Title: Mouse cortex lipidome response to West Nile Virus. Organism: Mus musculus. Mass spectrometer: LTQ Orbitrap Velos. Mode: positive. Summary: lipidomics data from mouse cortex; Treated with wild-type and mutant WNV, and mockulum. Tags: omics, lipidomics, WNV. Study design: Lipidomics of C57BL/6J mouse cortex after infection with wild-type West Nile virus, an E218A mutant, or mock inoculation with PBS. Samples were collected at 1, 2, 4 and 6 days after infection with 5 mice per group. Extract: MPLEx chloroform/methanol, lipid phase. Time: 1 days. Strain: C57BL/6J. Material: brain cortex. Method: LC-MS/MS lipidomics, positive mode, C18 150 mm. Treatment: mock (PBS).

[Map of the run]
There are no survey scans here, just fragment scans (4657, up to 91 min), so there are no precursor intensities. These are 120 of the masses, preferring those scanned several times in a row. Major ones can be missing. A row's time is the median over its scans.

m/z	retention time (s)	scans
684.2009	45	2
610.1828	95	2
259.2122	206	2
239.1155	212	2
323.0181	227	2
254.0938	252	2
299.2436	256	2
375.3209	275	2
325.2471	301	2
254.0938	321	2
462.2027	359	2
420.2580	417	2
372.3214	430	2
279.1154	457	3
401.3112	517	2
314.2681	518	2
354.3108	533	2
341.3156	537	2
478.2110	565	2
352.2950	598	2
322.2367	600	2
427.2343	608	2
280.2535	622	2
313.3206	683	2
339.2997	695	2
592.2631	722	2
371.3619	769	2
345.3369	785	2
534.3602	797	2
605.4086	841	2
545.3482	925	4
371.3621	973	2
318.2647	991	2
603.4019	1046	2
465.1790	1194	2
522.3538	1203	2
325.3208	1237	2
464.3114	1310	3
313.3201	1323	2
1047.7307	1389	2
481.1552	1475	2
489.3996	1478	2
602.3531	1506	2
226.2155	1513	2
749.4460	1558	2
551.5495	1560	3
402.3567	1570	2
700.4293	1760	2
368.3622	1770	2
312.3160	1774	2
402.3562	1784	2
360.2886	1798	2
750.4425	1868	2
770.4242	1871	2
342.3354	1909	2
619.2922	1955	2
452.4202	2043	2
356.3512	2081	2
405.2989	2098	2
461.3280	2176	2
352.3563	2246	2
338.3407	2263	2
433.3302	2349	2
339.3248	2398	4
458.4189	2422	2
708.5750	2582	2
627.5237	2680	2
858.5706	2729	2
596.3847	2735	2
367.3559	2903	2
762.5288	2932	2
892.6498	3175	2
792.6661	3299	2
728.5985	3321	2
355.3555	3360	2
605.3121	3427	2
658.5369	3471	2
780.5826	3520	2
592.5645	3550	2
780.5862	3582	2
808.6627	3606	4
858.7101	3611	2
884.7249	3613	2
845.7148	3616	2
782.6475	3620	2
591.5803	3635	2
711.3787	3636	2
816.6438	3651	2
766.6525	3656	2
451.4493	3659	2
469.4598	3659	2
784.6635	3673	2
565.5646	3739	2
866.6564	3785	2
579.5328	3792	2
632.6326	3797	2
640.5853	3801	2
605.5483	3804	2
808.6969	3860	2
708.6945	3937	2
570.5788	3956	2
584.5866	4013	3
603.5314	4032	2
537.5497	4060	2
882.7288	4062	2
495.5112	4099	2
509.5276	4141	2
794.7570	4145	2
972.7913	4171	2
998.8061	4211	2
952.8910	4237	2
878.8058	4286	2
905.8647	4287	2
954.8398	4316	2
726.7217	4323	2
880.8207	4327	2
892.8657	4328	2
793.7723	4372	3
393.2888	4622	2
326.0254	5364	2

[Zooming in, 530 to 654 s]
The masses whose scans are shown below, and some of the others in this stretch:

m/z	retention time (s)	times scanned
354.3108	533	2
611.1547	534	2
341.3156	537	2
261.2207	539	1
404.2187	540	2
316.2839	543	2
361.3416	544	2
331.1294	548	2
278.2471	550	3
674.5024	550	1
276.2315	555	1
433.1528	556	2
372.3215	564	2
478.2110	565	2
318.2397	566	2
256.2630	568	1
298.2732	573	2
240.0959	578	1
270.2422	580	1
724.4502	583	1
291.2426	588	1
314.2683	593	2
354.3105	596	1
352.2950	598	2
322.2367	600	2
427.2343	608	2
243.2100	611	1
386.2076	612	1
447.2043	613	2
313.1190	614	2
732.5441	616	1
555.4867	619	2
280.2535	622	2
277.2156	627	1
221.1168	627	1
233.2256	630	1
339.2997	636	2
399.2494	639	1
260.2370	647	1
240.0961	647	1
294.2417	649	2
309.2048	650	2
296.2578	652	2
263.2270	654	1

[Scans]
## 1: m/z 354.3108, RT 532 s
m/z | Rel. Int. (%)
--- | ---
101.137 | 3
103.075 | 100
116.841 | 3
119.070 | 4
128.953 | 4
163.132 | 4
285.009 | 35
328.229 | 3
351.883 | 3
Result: Reads as siloxane background ion. This scan alone may not settle the call.

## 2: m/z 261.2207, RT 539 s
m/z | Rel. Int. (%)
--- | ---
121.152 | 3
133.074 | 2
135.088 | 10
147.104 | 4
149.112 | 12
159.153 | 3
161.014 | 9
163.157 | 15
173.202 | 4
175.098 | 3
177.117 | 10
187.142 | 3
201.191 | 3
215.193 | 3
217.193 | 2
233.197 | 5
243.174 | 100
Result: Ion formula C18H29O+; adduct and structure open. This scan alone may not settle the call. Much of the strong signal is not assigned to this ion.

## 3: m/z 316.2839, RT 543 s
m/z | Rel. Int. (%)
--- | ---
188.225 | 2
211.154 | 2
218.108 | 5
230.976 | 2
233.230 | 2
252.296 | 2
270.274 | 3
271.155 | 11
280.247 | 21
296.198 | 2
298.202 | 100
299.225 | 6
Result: Best ion formula, uncertain: C18H38NO3+. This scan alone may not settle the call.

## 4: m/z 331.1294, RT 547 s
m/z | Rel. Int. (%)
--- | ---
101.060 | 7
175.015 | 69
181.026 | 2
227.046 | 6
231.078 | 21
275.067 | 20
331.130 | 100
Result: Best ion formula, uncertain: C15H24O6P+.
Possible structures for C15H23O6P [M+H]+ (probability):
  CCCCOP(=O)(OCC1(CO)COC1)Oc1ccccc1 (in silico), p=15%
  not listed, p=85%
Assigned peaks:
  331.130 precursor
  275.067 C11H16O6P+ (loss of C4H8)
  231.078 C10H16O4P+
  227.046 C10H12O4P+
  175.015 C6H8O4P+
  101.060 C5H9O2+

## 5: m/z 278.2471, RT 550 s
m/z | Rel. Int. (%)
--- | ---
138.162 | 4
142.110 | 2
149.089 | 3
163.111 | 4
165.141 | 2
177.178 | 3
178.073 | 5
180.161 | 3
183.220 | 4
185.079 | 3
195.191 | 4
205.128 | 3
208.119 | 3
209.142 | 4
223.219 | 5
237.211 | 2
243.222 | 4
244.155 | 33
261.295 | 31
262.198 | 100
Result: Ion formula C18H32NO+; adduct and structure open. This scan alone may not settle the call. Much of the strong signal is not assigned to this ion.

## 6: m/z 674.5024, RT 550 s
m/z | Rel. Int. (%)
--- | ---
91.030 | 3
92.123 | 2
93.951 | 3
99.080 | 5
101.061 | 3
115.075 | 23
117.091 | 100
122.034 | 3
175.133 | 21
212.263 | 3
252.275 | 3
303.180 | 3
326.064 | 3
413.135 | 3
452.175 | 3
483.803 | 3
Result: Tentatively PPG (11), CC(O)COC(C)COC(C)COC(C)COC(C)COC(C)COC(C)COC(C)COC(C)COC(C)COC(C)CO (C33H68O12, [M+NH4]+). Likely class: Organooxygen compounds.
Possible structures for C33H68O12 [M+NH4]+ (probability):
  PPG (11), CC(O)COC(C)COC(C)COC(C)COC(C)COC(C)COC(C)COC(C)COC(C)COC(C)COC(C)CO, p=68%
  not listed, p=32%
Assigned peaks:
  175.133 C9H19O3+
  117.091 C6H13O2+
  115.075 C6H11O2+
  99.080 C6H11O+

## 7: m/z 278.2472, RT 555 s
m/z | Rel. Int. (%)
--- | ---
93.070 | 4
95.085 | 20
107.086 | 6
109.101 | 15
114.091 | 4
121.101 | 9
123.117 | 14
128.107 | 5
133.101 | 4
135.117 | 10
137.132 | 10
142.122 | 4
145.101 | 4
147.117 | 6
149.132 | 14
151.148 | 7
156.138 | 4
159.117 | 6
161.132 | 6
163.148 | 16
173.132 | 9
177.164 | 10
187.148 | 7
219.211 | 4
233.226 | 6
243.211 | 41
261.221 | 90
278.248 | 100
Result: Ion formula C18H32NO+; adduct and structure open.
Assigned peaks:
  278.248 precursor
  261.221 C18H29O+ (loss of NH3)
  243.211 C18H27+ (loss of H2O + NH3)
  233.226 C17H29+ (loss of CH3NO)
  219.211 C16H27+ (loss of C2H5NO)
  177.164 C13H21+
  163.148 C12H19+
  161.132 C12H17+
  156.138 C9H18NO+
  151.148 C11H19+
  149.132 C11H17+
  147.117 C11H15+
  145.101 C11H13+
  142.122 C8H16NO+
  137.132 C10H17+
  135.117 C10H15+
  133.101 C10H13+
  128.107 C7H14NO+
  123.117 C9H15+
  121.101 C9H13+
  114.091 C6H12NO+
  109.101 C8H13+
  107.086 C8H11+
  95.085 C7H11+
  93.070 C7H9+

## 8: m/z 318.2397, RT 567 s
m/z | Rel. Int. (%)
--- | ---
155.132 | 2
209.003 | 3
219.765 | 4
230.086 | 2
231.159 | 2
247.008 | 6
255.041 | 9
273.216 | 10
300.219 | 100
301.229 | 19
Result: Best ion formula, uncertain: C18H33NNaO2+. Another ion of the same compound would help confirm this.

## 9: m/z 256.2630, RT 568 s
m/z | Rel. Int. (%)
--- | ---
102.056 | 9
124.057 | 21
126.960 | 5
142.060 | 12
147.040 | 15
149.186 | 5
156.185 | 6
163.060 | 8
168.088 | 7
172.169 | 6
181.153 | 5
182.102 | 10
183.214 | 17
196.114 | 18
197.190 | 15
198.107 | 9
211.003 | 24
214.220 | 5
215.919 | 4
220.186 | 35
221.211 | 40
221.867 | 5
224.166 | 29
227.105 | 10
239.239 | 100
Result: Best ion formula, uncertain: C16H34NO+.

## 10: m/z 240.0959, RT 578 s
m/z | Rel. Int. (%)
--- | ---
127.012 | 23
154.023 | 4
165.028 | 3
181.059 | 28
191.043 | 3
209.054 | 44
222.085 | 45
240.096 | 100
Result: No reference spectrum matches. Formula: undetermined. Precursor loses H2O to 222.085, CH5N to 209.054.

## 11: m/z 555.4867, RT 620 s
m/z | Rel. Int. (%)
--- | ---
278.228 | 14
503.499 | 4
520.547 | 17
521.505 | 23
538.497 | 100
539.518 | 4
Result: Best ion formula, uncertain: C36H63N2O2+. This scan alone may not settle the call. Much of the strong signal is not assigned to this ion.

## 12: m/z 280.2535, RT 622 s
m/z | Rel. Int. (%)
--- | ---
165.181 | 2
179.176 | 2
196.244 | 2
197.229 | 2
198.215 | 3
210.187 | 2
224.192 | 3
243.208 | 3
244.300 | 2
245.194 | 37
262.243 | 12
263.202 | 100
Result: Best ion formula, uncertain: C18H32NO+. The selected precursor is its M+2 isotope peak.

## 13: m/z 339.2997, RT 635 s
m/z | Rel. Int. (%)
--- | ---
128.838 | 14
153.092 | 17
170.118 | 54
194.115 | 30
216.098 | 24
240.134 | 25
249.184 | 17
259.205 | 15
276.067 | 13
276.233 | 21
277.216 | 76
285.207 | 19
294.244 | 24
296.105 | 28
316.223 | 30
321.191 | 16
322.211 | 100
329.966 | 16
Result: Ion formula C20H39N2O2+; adduct and structure open. This scan alone may not settle the call.

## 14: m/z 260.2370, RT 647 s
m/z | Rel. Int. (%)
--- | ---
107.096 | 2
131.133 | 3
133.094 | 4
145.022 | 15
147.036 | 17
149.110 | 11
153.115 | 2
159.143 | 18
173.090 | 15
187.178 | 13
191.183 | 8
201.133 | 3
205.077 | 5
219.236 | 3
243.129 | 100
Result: Best ion formula, uncertain: C18H30N+. This scan alone may not settle the call. Much of the strong signal is not assigned to this ion.

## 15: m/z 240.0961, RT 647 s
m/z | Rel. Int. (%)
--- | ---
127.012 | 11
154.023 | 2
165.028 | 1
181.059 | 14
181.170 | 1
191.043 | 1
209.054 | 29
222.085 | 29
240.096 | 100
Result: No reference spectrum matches. Formula: undetermined. Precursor loses H2O to 222.085, CH5N to 209.054.

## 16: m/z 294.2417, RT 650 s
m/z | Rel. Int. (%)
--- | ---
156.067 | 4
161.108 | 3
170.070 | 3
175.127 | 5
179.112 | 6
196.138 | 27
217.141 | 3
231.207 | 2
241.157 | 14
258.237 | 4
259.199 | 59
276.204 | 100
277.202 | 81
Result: Ion formula C18H32NO2+; adduct and structure open. This scan alone may not settle the call. Much of the strong signal is not assigned to this ion.

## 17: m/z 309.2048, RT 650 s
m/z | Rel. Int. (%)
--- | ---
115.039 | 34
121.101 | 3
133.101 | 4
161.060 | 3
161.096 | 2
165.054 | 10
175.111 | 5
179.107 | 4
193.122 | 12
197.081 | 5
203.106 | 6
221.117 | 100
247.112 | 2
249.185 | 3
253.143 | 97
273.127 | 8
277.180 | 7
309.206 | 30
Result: Likely formula C18H28O4 ([M+H]+, ion C18H29O4+).
Assigned peaks:
  309.206 precursor
  277.180 C17H25O3+ (loss of CH4O)
  253.143 C14H21O4+ (loss of C4H8)
  221.117 C13H17O3+ (loss of C5H12O)
  197.081 C10H13O4+
  193.122 C12H17O2+
  179.107 C11H15O2+
  175.111 C12H15O+
  165.054 C9H9O3+
  115.039 C5H7O3+

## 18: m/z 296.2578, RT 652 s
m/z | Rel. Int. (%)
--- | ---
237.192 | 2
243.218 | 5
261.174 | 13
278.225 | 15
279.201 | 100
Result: Best ion formula, uncertain: C18H34NO2+. Another ion of the same compound would help confirm this. Much of the strong signal is not assigned to this ion.

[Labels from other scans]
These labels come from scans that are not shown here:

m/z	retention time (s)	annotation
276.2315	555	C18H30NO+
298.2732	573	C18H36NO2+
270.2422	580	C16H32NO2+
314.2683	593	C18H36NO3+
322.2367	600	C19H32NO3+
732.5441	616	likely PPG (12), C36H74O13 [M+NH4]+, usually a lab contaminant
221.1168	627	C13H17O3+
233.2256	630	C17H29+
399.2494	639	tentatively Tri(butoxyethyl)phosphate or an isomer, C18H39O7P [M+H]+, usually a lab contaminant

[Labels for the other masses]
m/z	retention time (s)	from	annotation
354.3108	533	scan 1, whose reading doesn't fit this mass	unassigned
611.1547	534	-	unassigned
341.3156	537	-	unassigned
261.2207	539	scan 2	probably C18H29O+ (the spectrum may be mixed)
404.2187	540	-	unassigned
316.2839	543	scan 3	tentatively C18H38NO3+
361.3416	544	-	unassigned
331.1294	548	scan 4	tentatively C15H24O6P+
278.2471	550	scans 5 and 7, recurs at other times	probably C18H32NO+ (the spectrum may be mixed) (perhaps background, or a peak's tail)
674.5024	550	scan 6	tentatively PPG (11), C33H68O12 [M+NH4]+, usually a lab contaminant
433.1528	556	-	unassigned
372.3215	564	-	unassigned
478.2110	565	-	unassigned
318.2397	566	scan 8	tentatively C18H33NNaO2+
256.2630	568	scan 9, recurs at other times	tentatively C16H34NO+ (perhaps background, or a peak's tail)
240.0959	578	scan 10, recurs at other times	unassigned (perhaps background, or a peak's tail)
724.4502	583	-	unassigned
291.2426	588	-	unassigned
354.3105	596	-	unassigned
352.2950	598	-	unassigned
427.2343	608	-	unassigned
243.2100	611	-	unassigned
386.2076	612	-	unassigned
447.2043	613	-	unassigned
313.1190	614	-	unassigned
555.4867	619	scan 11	tentatively C36H63N2O2+ (the spectrum may be mixed)
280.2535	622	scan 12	perhaps an isotope peak of C18H32NO+
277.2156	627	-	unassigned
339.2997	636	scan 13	probably C20H39N2O2+
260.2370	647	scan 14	tentatively C18H30N+ (the spectrum may be mixed)
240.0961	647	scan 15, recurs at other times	unassigned (perhaps background, or a peak's tail)
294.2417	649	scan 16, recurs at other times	probably C18H32NO2+ (the spectrum may be mixed) (perhaps background, or a peak's tail)
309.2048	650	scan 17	probably C18H28O4 [M+H]+
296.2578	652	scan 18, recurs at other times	tentatively C18H34NO2+ (the spectrum may be mixed) (perhaps background, or a peak's tail)
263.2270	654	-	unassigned